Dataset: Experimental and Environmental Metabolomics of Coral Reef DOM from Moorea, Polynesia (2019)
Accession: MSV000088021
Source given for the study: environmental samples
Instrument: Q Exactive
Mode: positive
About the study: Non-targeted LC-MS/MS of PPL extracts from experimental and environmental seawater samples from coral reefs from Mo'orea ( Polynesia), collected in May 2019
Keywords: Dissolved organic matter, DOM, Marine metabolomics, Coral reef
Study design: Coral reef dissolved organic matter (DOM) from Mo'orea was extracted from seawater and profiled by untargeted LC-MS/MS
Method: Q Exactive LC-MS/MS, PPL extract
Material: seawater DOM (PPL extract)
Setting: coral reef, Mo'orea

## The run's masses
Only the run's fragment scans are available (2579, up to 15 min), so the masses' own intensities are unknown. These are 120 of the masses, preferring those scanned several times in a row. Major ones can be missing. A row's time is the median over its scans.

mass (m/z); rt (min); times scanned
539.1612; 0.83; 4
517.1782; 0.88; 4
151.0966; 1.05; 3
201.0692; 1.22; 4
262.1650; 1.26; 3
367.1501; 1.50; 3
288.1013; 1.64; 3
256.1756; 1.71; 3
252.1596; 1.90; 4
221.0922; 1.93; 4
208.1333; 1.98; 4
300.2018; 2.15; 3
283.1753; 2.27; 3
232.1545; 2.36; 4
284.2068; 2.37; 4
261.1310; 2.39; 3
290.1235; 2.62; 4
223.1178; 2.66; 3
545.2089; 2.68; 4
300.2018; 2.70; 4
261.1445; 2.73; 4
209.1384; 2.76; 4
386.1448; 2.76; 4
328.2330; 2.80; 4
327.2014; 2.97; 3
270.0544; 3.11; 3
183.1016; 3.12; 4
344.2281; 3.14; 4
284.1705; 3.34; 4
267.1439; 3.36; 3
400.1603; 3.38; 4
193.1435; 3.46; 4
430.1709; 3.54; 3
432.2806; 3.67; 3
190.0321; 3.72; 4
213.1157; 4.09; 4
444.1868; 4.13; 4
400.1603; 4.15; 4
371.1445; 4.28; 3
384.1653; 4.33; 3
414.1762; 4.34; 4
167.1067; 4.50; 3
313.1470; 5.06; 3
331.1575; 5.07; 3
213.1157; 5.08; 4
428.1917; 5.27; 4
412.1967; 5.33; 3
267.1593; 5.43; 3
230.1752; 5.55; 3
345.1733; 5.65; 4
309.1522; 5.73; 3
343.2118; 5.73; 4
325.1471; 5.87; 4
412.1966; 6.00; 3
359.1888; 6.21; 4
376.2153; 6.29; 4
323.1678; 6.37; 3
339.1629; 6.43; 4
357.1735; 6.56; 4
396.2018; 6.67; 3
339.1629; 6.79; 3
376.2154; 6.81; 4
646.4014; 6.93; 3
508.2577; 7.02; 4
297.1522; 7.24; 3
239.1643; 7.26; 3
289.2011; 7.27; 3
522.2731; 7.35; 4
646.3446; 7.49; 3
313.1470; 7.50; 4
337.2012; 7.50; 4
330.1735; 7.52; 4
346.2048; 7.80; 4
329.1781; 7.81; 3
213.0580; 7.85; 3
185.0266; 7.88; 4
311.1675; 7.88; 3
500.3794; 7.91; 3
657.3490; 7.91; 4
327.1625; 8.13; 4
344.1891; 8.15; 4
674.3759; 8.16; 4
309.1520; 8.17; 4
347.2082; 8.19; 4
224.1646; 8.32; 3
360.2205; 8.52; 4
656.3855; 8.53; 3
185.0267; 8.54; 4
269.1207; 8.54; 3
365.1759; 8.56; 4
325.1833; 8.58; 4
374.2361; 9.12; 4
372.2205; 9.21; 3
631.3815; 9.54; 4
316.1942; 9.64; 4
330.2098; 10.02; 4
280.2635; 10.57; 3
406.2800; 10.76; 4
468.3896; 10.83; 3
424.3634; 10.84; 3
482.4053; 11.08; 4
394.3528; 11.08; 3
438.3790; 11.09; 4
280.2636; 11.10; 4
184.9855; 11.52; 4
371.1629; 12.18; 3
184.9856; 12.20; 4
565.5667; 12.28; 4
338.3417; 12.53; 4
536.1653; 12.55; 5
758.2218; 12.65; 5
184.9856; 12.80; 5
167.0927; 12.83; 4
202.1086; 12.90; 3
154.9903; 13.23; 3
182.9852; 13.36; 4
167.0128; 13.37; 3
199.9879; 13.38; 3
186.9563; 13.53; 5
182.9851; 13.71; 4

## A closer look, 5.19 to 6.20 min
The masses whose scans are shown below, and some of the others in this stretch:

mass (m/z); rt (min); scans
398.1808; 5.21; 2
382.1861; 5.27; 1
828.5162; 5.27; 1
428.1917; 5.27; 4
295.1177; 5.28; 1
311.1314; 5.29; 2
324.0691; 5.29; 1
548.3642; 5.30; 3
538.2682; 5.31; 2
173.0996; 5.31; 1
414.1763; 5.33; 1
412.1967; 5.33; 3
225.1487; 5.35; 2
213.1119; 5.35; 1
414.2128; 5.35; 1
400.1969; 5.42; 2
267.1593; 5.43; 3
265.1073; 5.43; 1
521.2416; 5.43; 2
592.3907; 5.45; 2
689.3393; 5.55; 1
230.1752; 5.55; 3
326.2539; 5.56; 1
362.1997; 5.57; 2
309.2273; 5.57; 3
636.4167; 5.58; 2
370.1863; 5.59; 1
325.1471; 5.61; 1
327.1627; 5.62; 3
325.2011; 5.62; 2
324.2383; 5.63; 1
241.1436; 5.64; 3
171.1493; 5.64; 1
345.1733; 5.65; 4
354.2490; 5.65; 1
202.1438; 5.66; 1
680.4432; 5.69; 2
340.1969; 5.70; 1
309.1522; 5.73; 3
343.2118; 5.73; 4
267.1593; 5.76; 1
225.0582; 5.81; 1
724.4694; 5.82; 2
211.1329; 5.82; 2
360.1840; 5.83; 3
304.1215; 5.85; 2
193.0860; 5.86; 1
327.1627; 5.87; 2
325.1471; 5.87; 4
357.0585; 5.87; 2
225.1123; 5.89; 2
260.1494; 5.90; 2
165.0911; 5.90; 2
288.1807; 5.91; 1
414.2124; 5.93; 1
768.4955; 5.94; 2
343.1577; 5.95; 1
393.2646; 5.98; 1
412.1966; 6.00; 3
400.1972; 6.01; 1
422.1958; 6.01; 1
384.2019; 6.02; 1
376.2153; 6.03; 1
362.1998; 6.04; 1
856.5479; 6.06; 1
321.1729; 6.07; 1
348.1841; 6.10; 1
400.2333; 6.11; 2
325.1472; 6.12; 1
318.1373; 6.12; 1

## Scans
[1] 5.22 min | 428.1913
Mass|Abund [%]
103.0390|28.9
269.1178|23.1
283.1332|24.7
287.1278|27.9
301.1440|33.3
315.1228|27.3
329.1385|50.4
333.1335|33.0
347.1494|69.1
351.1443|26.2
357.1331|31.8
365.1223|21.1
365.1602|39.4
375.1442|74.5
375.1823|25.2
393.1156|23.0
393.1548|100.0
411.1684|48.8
C20H30NO9+; most likely C20H26O9 as [M+NH4]+. No structure assigned.
Assigned peaks:
m/z 393.1548 C20H25O8+
m/z 375.1442 C20H23O7+
m/z 365.1602 C19H25O7+
m/z 365.1223 C18H21O8+
m/z 357.1331 C20H21O6+
m/z 351.1443 C18H23O7+
m/z 347.1494 C19H23O6+
m/z 333.1335 C18H21O6+
m/z 329.1385 C19H21O5+
m/z 315.1228 C18H19O5+
m/z 301.1440 C18H21O4+
m/z 287.1278 C17H19O4+
m/z 283.1332 C18H19O3+
m/z 269.1178 C17H17O3+
m/z 103.0390 C4H7O3+

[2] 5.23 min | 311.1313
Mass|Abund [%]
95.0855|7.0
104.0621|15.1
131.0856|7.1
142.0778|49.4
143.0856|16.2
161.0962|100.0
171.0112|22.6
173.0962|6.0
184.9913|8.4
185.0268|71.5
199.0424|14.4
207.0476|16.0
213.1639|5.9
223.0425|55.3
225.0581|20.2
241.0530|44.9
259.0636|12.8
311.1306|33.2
Ion formula probably C16H23O4S+.
Assigned peaks:
m/z 311.1306 precursor
m/z 241.0530 C11H13O4S+
m/z 225.0581 C11H13O3S+
m/z 223.0425 C11H11O3S+
m/z 213.1639 C16H21+
m/z 207.0476 C11H11O2S+
m/z 199.0424 C9H11O3S+
m/z 185.0268 C8H9O3S+
m/z 184.9913 C7H5O4S+
m/z 173.0962 C12H13O+
m/z 171.0112 C7H7O3S+
m/z 161.0962 C11H13O+
m/z 143.0856 C11H11+
m/z 142.0778 C11H10+•
m/z 131.0856 C10H11+
m/z 104.0621 C8H8+•
m/z 95.0855 C7H11+

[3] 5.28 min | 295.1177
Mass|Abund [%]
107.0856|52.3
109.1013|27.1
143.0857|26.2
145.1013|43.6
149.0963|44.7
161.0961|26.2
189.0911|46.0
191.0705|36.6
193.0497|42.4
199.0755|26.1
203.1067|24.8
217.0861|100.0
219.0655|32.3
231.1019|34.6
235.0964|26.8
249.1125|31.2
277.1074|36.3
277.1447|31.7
C15H19O6+; most likely C15H18O6 as [M+H]+. No structure assigned.
Assigned peaks:
m/z 277.1074 C15H17O5+
m/z 249.1125 C14H17O4+
m/z 235.0964 C13H15O4+
m/z 231.1019 C14H15O3+
m/z 219.0655 C12H11O4+
m/z 217.0861 C13H13O3+
m/z 203.1067 C13H15O2+
m/z 199.0755 C13H11O2+
m/z 193.0497 C10H9O4+
m/z 191.0705 C11H11O3+
m/z 189.0911 C12H13O2+
m/z 161.0961 C11H13O+
m/z 149.0963 C10H13O+
m/z 145.1013 C11H13+
m/z 143.0857 C11H11+
m/z 109.1013 C8H13+
m/z 107.0856 C8H11+

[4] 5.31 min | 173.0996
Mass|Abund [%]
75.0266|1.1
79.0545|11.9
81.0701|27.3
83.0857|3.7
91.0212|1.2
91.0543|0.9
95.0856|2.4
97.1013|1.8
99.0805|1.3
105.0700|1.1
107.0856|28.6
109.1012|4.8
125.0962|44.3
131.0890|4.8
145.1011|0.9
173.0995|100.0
Composition C9H17OS+; not identified further.
Assigned peaks:
m/z 173.0995 precursor
m/z 131.0890 C7H15S+
m/z 125.0962 C8H13O+
m/z 109.1012 C8H13+
m/z 107.0856 C8H11+
m/z 97.1013 C7H13+
m/z 95.0856 C7H11+
m/z 83.0857 C6H11+
m/z 81.0701 C6H9+
m/z 79.0545 C6H7+

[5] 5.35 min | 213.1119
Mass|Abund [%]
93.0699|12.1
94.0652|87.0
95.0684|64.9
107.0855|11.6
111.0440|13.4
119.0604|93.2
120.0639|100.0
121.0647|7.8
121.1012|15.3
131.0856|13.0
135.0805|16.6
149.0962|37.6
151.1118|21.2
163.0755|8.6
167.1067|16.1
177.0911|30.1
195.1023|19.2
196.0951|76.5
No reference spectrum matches. No formula scored well. Precursor loses H2O to 195.1023, 2 H2O to 177.0911, CH2O2 to 167.1067, CH2O2 + H2O to 149.0962. Small ions: 167.1067 C10H15O2+, 151.1118 C10H15O+, 149.0962 C10H13O+, 135.0805 C9H11O+, 121.1012 C9H13+, 119.0604 C7H7N2+, 111.0440 C6H7O2+, 107.0855 C8H11+, 94.0652 C6H8N+, 93.0699 C7H9+.

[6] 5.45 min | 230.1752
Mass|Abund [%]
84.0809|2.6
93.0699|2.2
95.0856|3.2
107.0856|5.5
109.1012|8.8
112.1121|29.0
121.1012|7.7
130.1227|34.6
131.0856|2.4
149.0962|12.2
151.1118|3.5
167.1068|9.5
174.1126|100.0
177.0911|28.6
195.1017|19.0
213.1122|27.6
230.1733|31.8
[M+H]+ of C12H23NO3, probably Icaridin, CCC(C)OC(=O)N1CCCCC1CCO.
Structure candidates for C12H23NO3 [M+H]+, most likely first:
0.78 Icaridin, CCC(C)OC(=O)N1CCCCC1CCO
0.22 not listed
Assigned peaks:
m/z 230.1733 precursor
m/z 174.1126 C8H16NO3+ from *OC(=O)N1CCCCC1CCO
m/z 167.1068 C10H15O2+
m/z 149.0962 C10H13O+
m/z 130.1227 C7H16NO+ from *N1CCCCC1CCO
m/z 121.1012 C9H13+
m/z 112.1121 C7H14N+
m/z 109.1012 C8H13+
m/z 107.0856 C8H11+

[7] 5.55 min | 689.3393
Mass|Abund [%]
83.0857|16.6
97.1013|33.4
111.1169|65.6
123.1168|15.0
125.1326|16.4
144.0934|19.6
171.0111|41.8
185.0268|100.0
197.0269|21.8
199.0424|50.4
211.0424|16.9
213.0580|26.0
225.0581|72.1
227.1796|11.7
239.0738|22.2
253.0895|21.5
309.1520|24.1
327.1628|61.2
Ion formula probably C34H57O10S2+. This ion alone may not settle the call.
Assigned peaks:
m/z 327.1628 C17H27O4S+
m/z 309.1520 C17H25O3S+
m/z 253.0895 C13H17O3S+
m/z 239.0738 C12H15O3S+
m/z 227.1796 C17H23+
m/z 225.0581 C11H13O3S+
m/z 213.0580 C10H13O3S+
m/z 211.0424 C10H11O3S+
m/z 199.0424 C9H11O3S+
m/z 197.0269 C9H9O3S+
m/z 185.0268 C8H9O3S+
m/z 171.0111 C7H7O3S+
m/z 144.0934 C11H12+•
m/z 125.1326 C9H17+
m/z 123.1168 C9H15+
m/z 111.1169 C8H15+
m/z 97.1013 C7H13+
m/z 83.0857 C6H11+

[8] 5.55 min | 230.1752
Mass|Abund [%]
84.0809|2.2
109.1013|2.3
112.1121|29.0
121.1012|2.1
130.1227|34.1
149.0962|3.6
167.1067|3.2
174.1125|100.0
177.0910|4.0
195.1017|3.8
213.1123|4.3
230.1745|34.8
[M+H]+ of C12H23NO3, probably Icaridin, CCC(C)OC(=O)N1CCCCC1CCO. Likely class: Piperidines.
Structure candidates for C12H23NO3 [M+H]+, most likely first:
0.81 Icaridin, CCC(C)OC(=O)N1CCCCC1CCO
0.19 not listed
Assigned peaks:
m/z 230.1745 precursor
m/z 174.1125 C8H16NO3+ from *OC(=O)N1CCCCC1CCO
m/z 130.1227 C7H16NO+ from *N1CCCCC1CCO
m/z 112.1121 C7H14N+

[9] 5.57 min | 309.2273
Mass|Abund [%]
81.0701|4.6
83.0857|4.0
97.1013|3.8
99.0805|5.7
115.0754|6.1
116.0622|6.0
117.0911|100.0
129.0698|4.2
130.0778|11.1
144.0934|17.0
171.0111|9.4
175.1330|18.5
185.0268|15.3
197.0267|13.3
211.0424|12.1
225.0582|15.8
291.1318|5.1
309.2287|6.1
C15H33O6+; most likely C15H32O6 as [M+H]+. No structure assigned. A better scan would help confirm this.
Assigned peaks:
m/z 309.2287 precursor
m/z 175.1330 C9H19O3+
m/z 144.0934 C11H12+•
m/z 130.0778 C10H10+•
m/z 129.0698 C10H9+
m/z 117.0911 C6H13O2+
m/z 115.0754 C6H11O2+
m/z 99.0805 C6H11O+
m/z 83.0857 C6H11+
m/z 81.0701 C6H9+

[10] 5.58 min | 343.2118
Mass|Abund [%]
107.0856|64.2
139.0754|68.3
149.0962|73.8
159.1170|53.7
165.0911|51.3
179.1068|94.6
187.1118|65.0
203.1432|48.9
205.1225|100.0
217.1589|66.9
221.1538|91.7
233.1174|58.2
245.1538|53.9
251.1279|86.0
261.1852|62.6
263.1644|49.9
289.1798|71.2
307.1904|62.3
C18H31O6+; most likely C18H30O6 as [M+H]+. No structure assigned.
Assigned peaks:
m/z 307.1904 C18H27O4+
m/z 289.1798 C18H25O3+
m/z 263.1644 C16H23O3+
m/z 261.1852 C17H25O2+
m/z 245.1538 C16H21O2+
m/z 221.1538 C14H21O2+
m/z 217.1589 C15H21O+
m/z 187.1118 C13H15O+
m/z 179.1068 C11H15O2+
m/z 165.0911 C10H13O2+
m/z 159.1170 C12H15+
m/z 149.0962 C10H13O+
m/z 139.0754 C8H11O2+
m/z 107.0856 C8H11+

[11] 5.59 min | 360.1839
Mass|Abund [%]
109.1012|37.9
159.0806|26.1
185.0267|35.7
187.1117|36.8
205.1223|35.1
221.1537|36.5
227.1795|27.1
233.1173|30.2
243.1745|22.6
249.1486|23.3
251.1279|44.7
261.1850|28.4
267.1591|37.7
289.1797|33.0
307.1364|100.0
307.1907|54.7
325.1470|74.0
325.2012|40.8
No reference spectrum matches. No formula scored well. Precursor loses H2O + NH3 to 325.1470. Small ions: 109.1012 C8H13+.

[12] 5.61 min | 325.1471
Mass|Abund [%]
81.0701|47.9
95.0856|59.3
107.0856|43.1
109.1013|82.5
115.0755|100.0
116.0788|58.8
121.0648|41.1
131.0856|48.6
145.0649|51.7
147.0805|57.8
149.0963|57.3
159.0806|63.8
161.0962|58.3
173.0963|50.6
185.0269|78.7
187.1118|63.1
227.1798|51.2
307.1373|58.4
Ion formula probably C17H25O4S+.
Assigned peaks:
m/z 307.1373 C17H23O3S+
m/z 227.1798 C17H23+
m/z 187.1118 C13H15O+
m/z 185.0269 C8H9O3S+
m/z 173.0963 C12H13O+
m/z 161.0962 C11H13O+
m/z 159.0806 C11H11O+
m/z 149.0963 C10H13O+
m/z 147.0805 C10H11O+
m/z 145.0649 C10H9O+
m/z 131.0856 C10H11+
m/z 121.0648 C8H9O+
m/z 115.0755 C6H11O2+
m/z 109.1013 C8H13+
m/z 107.0856 C8H11+
m/z 95.0856 C7H11+
m/z 81.0701 C6H9+

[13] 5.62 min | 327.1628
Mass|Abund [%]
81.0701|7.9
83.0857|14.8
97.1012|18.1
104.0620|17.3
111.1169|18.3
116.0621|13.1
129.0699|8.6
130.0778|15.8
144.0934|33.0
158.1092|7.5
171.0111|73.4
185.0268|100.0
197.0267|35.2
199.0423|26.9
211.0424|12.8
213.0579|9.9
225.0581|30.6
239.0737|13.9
C17H27O4S+; most likely C17H26O4S as [M+H]+. No structure assigned.
Assigned peaks:
m/z 239.0737 C12H15O3S+
m/z 225.0581 C11H13O3S+
m/z 213.0579 C10H13O3S+
m/z 211.0424 C10H11O3S+
m/z 199.0423 C9H11O3S+
m/z 197.0267 C9H9O3S+
m/z 185.0268 C8H9O3S+
m/z 171.0111 C7H7O3S+
m/z 144.0934 C11H12+•
m/z 130.0778 C10H10+•
m/z 129.0699 C10H9+
m/z 116.0621 C9H8+•
m/z 111.1169 C8H15+
m/z 104.0620 C8H8+•
m/z 97.1012 C7H13+
m/z 83.0857 C6H11+
m/z 81.0701 C6H9+

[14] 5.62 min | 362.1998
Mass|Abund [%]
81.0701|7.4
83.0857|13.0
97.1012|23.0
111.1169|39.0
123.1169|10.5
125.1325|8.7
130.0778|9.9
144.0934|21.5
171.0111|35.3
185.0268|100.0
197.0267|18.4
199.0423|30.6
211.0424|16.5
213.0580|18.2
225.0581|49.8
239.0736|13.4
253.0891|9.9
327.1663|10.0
Composition C17H32NO5S+; not identified further. This ion alone may not settle the call.
Assigned peaks:
m/z 199.0423 C9H11O3S+
m/z 197.0267 C9H9O3S+
m/z 185.0268 C8H9O3S+
m/z 171.0111 C7H7O3S+
m/z 144.0934 C11H12+•
m/z 125.1325 C9H17+
m/z 123.1169 C9H15+
m/z 111.1169 C8H15+
m/z 97.1012 C7H13+
m/z 83.0857 C6H11+
m/z 81.0701 C6H9+

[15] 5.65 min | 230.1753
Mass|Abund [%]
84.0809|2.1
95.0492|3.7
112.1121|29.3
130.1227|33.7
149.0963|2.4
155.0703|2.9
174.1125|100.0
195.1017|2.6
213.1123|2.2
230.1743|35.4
[M+H]+ of C12H23NO3, probably Icaridin, CCC(C)OC(=O)N1CCCCC1CCO. Likely class: Piperidines.
Structure candidates for C12H23NO3 [M+H]+, most likely first:
0.81 Icaridin, CCC(C)OC(=O)N1CCCCC1CCO
0.19 not listed
Assigned peaks:
m/z 230.1743 precursor
m/z 174.1125 C8H16NO3+ from *OC(=O)N1CCCCC1CCO
m/z 130.1227 C7H16NO+ from *N1CCCCC1CCO
m/z 112.1121 C7H14N+

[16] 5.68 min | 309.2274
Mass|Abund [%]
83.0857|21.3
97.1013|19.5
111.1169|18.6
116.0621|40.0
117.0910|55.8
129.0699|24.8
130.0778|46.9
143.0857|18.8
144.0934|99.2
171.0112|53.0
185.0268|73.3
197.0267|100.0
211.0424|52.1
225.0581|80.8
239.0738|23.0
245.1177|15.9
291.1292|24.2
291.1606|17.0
C15H33O6+; most likely C15H32O6 as [M+H]+. No structure assigned. A better scan would help confirm this.
Assigned peaks:
m/z 144.0934 C11H12+•
m/z 143.0857 C11H11+
m/z 130.0778 C10H10+•
m/z 129.0699 C10H9+
m/z 117.0910 C6H13O2+
m/z 116.0621 C9H8+•
m/z 111.1169 C8H15+
m/z 97.1013 C7H13+
m/z 83.0857 C6H11+

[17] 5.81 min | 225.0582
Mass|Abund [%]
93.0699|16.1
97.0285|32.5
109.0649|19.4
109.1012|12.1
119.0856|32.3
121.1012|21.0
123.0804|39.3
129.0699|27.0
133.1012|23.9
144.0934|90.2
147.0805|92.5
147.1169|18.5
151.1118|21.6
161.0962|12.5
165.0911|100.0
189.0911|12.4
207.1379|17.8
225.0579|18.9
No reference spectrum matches. Formula candidates: C11H13O3S+, score 0.65. Under C11H13O3S+: peaks explained: 165.0911 C10H13O2+, 161.0962 C11H13O+, 147.0805 C10H11O+, 133.1012 C10H13+, 129.0699 C10H9+, 123.0804 C8H11O+, 121.1012 C9H13+, 119.0856 C9H11+, 109.1012 C8H13+, 109.0649 C7H9O+, 97.0285 C5H5O2+, 93.0699 C7H9+.

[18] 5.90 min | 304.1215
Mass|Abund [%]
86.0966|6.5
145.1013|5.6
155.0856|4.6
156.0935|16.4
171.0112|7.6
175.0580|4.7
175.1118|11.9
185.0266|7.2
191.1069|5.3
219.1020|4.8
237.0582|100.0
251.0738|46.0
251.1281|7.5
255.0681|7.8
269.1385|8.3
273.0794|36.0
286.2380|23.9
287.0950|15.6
C13H22NO5S+; most likely C13H18O5S as [M+NH4]+. No structure assigned.
Assigned peaks:
m/z 287.0950 C13H19O5S+
m/z 273.0794 C12H17O5S+
m/z 255.0681 C12H15O4S+
m/z 251.0738 C13H15O3S+
m/z 237.0582 C12H13O3S+
m/z 219.1020 C13H15O3+
m/z 191.1069 C12H15O2+
m/z 185.0266 C8H9O3S+
m/z 175.1118 C12H15O+
m/z 175.0580 C11H11S+
m/z 171.0112 C7H7O3S+
m/z 156.0935 C12H12+•
m/z 155.0856 C12H11+
m/z 145.1013 C11H13+

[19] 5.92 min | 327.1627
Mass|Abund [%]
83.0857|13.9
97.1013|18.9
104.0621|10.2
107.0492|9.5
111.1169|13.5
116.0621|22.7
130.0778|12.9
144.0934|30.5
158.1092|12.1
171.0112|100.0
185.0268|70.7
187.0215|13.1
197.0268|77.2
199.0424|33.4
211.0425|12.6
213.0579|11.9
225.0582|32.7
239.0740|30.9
C17H27O4S+; most likely C17H26O4S as [M+H]+. No structure assigned.
Assigned peaks:
m/z 239.0740 C12H15O3S+
m/z 225.0582 C11H13O3S+
m/z 213.0579 C10H13O3S+
m/z 211.0425 C10H11O3S+
m/z 199.0424 C9H11O3S+
m/z 197.0268 C9H9O3S+
m/z 185.0268 C8H9O3S+
m/z 171.0112 C7H7O3S+
m/z 158.1092 C12H14+•
m/z 144.0934 C11H12+•
m/z 130.0778 C10H10+•
m/z 116.0621 C9H8+•
m/z 111.1169 C8H15+
m/z 107.0492 C7H7O+
m/z 104.0621 C8H8+•
m/z 97.1013 C7H13+
m/z 83.0857 C6H11+

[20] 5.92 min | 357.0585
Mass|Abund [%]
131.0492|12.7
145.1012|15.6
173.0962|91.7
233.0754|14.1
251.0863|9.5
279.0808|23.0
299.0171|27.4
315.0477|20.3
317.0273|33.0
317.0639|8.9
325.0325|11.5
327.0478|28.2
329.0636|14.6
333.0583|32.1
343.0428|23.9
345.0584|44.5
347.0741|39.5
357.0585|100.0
Probably not a sample metabolite as such: calcium adduct ion, CaC16H17N2O3S+.

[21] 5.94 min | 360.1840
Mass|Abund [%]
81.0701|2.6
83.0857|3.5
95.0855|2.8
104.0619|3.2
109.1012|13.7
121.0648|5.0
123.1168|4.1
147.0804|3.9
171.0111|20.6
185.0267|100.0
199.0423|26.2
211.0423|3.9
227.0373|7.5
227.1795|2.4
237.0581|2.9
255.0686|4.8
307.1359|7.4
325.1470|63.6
C17H30NO5S+; most likely C17H26O5S as [M+NH4]+. No structure assigned.
Assigned peaks:
m/z 325.1470 C17H25O4S+
m/z 307.1359 C17H23O3S+
m/z 199.0423 C9H11O3S+
m/z 185.0267 C8H9O3S+
m/z 171.0111 C7H7O3S+
m/z 123.1168 C9H15+
m/z 121.0648 C8H9O+
m/z 109.1012 C8H13+

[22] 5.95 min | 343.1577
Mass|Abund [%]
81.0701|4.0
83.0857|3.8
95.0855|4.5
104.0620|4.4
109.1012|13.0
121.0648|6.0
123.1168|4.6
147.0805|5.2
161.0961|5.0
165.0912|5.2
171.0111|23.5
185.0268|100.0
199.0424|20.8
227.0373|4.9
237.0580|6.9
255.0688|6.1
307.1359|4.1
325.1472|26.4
Composition C17H27O5S+; not identified further.
Assigned peaks:
m/z 325.1472 C17H25O4S+
m/z 307.1359 C17H23O3S+
m/z 255.0688 C12H15O4S+
m/z 227.0373 C10H11O4S+
m/z 199.0424 C9H11O3S+
m/z 185.0268 C8H9O3S+
m/z 171.0111 C7H7O3S+
m/z 165.0912 C10H13O2+
m/z 161.0961 C11H13O+
m/z 147.0805 C10H11O+
m/z 123.1168 C9H15+
m/z 121.0648 C8H9O+
m/z 109.1012 C8H13+
m/z 95.0855 C7H11+
m/z 81.0701 C6H9+

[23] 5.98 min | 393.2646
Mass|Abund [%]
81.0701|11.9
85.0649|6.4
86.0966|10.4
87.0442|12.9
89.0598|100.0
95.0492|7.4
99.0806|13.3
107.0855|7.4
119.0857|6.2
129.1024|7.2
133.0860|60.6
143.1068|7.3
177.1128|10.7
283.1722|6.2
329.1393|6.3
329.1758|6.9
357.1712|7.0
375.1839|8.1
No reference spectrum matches. No formula scored well. Small ions: 143.1068 C8H15O2+, 133.0860 C6H13O3+, 129.1024 C6H13N2O+, 119.0857 C9H11+, 107.0855 C8H11+, 99.0806 C6H11O+, 95.0492 C6H7O+, 89.0598 C4H9O2+, 87.0442 C4H7O2+, 86.0966 C5H12N+, 85.0649 C5H9O+, 81.0701 C6H9+.

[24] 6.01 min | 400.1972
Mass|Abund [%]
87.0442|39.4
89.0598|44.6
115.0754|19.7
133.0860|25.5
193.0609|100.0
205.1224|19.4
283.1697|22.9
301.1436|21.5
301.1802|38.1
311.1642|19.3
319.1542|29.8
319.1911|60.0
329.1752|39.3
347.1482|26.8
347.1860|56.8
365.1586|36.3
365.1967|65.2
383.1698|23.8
C19H30NO8+; most likely C19H26O8 as [M+NH4]+. No structure assigned.
Assigned peaks:
m/z 383.1698 C19H27O8+
m/z 347.1482 C19H23O6+
m/z 319.1542 C18H23O5+
m/z 301.1436 C18H21O4+
m/z 205.1224 C13H17O2+
m/z 133.0860 C6H13O3+
m/z 115.0754 C6H11O2+
m/z 89.0598 C4H9O2+
m/z 87.0442 C4H7O2+

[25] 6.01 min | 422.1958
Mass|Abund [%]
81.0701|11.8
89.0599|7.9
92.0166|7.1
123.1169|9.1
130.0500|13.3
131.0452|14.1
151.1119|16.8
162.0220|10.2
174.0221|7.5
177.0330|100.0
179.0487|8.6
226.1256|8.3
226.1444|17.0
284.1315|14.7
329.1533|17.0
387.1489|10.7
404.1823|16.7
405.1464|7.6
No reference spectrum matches. Formula candidates: C17H32N3O7S+, score 0.76. If right, neutral C17H31N3O7S, [M+H]+. Under C17H32N3O7S+: assigned ions: 329.1533 C15H25N2O4S+, 284.1315 C14H22NO3S+, 226.1444 C12H20NO3+, 226.1256 C12H20NOS+, 174.0221 C6H8NO3S+, 162.0220 C5H8NO3S+, 151.1119 C10H15O+, 131.0452 C4H7N2O3+, 130.0500 C5H8NO3+, 123.1169 C9H15+, 92.0166 C2H6NOS+, 89.0599 C4H9O2+, 81.0701 C6H9+.

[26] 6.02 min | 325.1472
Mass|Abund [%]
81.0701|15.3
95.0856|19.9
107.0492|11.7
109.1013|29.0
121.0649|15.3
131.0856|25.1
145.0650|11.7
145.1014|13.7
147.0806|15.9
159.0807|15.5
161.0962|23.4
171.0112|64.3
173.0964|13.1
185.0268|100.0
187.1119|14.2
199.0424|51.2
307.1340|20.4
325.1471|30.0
Elutes with scan 21, and together they fit one molecule, C17H26O5S, as [M+NH4]+ there and [M+H-H2O]+ here. From this scan alone: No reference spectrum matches. Formula candidates: C17H25O4S+, score 0.82. If right, neutral C17H24O4S, [M+H]+. Under C17H25O4S+: assigned ions: 199.0424 C9H11O3S+, 187.1119 C13H15O+, 185.0268 C8H9O3S+, 173.0964 C12H13O+, 171.0112 C7H7O3S+, 161.0962 C11H13O+, 159.0807 C11H11O+, 147.0806 C10H11O+, 145.1014 C11H13+, 145.0650 C10H9O+, 131.0856 C10H11+, 121.0649 C8H9O+, 109.1013 C8H13+, 107.0492 C7H7O+, 95.0856 C7H11+, 81.0701 C6H9+.

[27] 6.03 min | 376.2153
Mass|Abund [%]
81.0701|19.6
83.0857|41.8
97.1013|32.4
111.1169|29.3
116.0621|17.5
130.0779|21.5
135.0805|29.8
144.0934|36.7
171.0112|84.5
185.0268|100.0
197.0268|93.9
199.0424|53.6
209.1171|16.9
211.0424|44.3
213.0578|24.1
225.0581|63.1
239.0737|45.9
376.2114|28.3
C18H34NO5S+; most likely C18H30O5S as [M+NH4]+. No structure assigned.
Assigned peaks:
m/z 376.2114 precursor
m/z 209.1171 C12H17O3+
m/z 199.0424 C9H11O3S+
m/z 197.0268 C9H9O3S+
m/z 185.0268 C8H9O3S+
m/z 171.0112 C7H7O3S+
m/z 144.0934 C11H12+•
m/z 135.0805 C9H11O+
m/z 130.0779 C10H10+•
m/z 116.0621 C9H8+•
m/z 111.1169 C8H15+
m/z 97.1013 C7H13+
m/z 83.0857 C6H11+
m/z 81.0701 C6H9+

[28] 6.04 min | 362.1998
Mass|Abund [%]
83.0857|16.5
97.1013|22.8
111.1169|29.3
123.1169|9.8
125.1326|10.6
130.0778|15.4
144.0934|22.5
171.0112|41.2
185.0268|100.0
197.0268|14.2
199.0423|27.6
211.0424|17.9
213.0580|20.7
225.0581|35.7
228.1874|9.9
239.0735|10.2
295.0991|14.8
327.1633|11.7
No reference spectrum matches. Formula candidates: C17H32NO5S+, score 0.39. Precursor loses H2O + NH3 to 327.1633. Small ions: 125.1326 C9H17+, 123.1169 C9H15+, 111.1169 C8H15+, 97.1013 C7H13+, 83.0857 C6H11+.

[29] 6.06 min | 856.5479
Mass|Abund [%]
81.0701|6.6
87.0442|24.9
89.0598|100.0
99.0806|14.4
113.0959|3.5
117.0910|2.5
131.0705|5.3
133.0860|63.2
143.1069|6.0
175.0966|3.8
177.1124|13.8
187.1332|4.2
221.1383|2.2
Ion formula probably C38H82NO19+.
Structure candidates for C38H78O19 [M+NH4]+, most likely first:
0.08 CCC(CO)(COCCOCCOCCOCCOCCOCCOCCOCCO)COCCOCCOCCOCCOCCOCCOCCOCCO (in silico)
0.04 OCCOCCOCCOCCOCCOCCOCCOCCOCCCCOCCOCCOCCOCCOCCOCCOCCOCCOCCO
0.88 not listed
Assigned peaks:
m/z 187.1332 C10H19O3+
m/z 177.1124 C8H17O4+
m/z 143.1069 C8H15O2+
m/z 133.0860 C6H13O3+
m/z 131.0705 C6H11O3+
m/z 99.0806 C6H11O+
m/z 89.0598 C4H9O2+
m/z 87.0442 C4H7O2+
m/z 81.0701 C6H9+

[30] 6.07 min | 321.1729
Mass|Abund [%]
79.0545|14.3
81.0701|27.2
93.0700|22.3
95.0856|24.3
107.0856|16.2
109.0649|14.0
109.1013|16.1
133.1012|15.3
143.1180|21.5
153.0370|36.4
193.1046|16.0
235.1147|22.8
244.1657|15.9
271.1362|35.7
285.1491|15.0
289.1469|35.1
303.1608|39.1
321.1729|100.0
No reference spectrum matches. No formula scored well. Precursor loses CH4O to 289.1469. Small ions: 143.1180 C7H15N2O+, 133.1012 C10H13+, 109.1013 C8H13+, 109.0649 C7H9O+, 107.0856 C8H11+, 95.0856 C7H11+, 93.0700 C7H9+, 81.0701 C6H9+, 79.0545 C6H7+.

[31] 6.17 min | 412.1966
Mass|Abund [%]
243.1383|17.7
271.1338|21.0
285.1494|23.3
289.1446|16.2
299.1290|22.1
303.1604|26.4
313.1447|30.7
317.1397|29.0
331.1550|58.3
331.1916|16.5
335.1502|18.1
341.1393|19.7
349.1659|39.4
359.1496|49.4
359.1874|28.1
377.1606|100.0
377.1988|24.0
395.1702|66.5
C20H30NO8+; most likely C20H26O8 as [M+NH4]+. No structure assigned.
Assigned peaks:
m/z 395.1702 C20H27O8+
m/z 377.1606 C20H25O7+
m/z 359.1496 C20H23O6+
m/z 349.1659 C19H25O6+
m/z 341.1393 C20H21O5+
m/z 335.1502 C18H23O6+
m/z 331.1550 C19H23O5+
m/z 299.1290 C18H19O4+
m/z 289.1446 C17H21O4+
m/z 285.1494 C18H21O3+
m/z 271.1338 C17H19O3+
m/z 243.1383 C16H19O2+

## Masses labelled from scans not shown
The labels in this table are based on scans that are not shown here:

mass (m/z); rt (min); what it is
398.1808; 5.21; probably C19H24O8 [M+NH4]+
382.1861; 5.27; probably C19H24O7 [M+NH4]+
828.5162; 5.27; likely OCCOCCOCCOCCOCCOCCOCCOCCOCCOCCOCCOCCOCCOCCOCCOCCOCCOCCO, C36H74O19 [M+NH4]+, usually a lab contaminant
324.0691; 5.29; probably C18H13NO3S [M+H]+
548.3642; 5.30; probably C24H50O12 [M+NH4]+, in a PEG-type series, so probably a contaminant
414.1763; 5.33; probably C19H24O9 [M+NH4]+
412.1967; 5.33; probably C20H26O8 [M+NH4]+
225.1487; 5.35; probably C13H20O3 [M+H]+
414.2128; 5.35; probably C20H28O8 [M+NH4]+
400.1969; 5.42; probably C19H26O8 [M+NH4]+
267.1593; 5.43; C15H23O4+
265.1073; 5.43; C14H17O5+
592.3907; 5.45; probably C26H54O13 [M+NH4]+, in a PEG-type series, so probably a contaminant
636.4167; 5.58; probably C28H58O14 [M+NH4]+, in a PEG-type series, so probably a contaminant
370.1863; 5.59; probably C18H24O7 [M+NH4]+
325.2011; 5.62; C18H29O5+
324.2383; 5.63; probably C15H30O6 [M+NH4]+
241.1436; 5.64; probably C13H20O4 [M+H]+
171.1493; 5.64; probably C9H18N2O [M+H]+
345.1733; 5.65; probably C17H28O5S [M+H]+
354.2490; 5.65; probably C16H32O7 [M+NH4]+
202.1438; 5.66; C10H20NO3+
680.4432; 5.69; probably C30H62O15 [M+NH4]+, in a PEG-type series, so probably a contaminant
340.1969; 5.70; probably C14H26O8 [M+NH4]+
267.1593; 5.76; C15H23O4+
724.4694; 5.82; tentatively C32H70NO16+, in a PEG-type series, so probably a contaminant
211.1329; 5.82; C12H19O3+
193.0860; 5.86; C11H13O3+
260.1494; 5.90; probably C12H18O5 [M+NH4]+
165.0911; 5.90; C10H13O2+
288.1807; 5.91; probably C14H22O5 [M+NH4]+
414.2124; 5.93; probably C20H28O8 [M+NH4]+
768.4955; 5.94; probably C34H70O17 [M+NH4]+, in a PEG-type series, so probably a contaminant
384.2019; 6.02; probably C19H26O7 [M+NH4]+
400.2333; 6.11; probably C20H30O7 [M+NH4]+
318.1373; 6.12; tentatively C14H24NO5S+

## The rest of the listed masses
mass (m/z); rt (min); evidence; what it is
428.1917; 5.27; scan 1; probably C20H26O9 [M+NH4]+
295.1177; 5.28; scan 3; probably C15H18O6 [M+H]+
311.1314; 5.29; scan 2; tentatively C16H23O4S+
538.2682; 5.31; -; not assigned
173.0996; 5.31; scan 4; C9H17OS+
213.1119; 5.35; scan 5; not assigned
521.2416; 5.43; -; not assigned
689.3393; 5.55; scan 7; tentatively C34H57O10S2+
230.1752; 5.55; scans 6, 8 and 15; likely Icaridin, C12H23NO3 [M+H]+
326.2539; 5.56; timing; probably [M+NH4]+ of the molecule that gives 309.2273 (C15H32O6)
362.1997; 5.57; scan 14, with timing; probably [M+NH4]+ of the molecule that gives 345.1733 (C17H28O5S)
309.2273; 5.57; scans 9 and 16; probably C15H32O6 [M+H]+
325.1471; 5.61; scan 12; tentatively C17H25O4S+
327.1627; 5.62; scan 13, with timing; probably [M+H-H2O]+ of the molecule that gives 345.1733 (C17H28O5S)
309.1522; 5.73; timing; probably [M+H-2H2O]+ of the molecule that gives 345.1733 (C17H28O5S)
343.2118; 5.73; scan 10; probably C18H30O6 [M+H]+
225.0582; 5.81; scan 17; not assigned
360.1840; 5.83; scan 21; probably C17H26O5S [M+NH4]+
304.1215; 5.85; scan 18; probably C13H18O5S [M+NH4]+
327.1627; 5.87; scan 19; probably C17H26O4S [M+H]+
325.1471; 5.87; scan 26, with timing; probably [M+H-H2O]+ of the molecule that gives 360.1840 (C17H26O5S)
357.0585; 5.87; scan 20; probably a calcium adduct ion
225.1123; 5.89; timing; probably [M+H-H2O]+ of the molecule that gives 260.1494 (C12H18O5)
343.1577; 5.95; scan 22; C17H27O5S+
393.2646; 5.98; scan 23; not assigned
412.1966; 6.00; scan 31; probably C20H26O8 [M+NH4]+
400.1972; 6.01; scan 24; probably C19H26O8 [M+NH4]+
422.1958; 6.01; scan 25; not assigned
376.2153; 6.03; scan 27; probably C18H30O5S [M+NH4]+
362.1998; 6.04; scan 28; not assigned
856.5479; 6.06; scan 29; tentatively C38H82NO19+, in a PEG-type series, so probably a contaminant
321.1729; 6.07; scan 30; not assigned
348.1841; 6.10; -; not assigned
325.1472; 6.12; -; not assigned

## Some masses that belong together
- At 5.57 min, 2 masses probably come from one molecule, C15H32O6: 309.2273 [M+H]+ and 326.2539 [M+NH4]+.
- At 5.65 min, 4 masses probably come from one molecule, C17H28O5S: 345.1733 [M+H]+, 362.1997 [M+NH4]+, 327.1627 [M+H-H2O]+ and 309.1522 [M+H-2H2O]+.
- At 5.83 min, 2 masses probably come from one molecule, C17H26O5S: 360.1840 [M+NH4]+ and 325.1471 [M+H-H2O]+.
- At 5.90 min, 2 masses probably come from one molecule, C12H18O5: 260.1494 [M+NH4]+ and 225.1123 [M+H-H2O]+.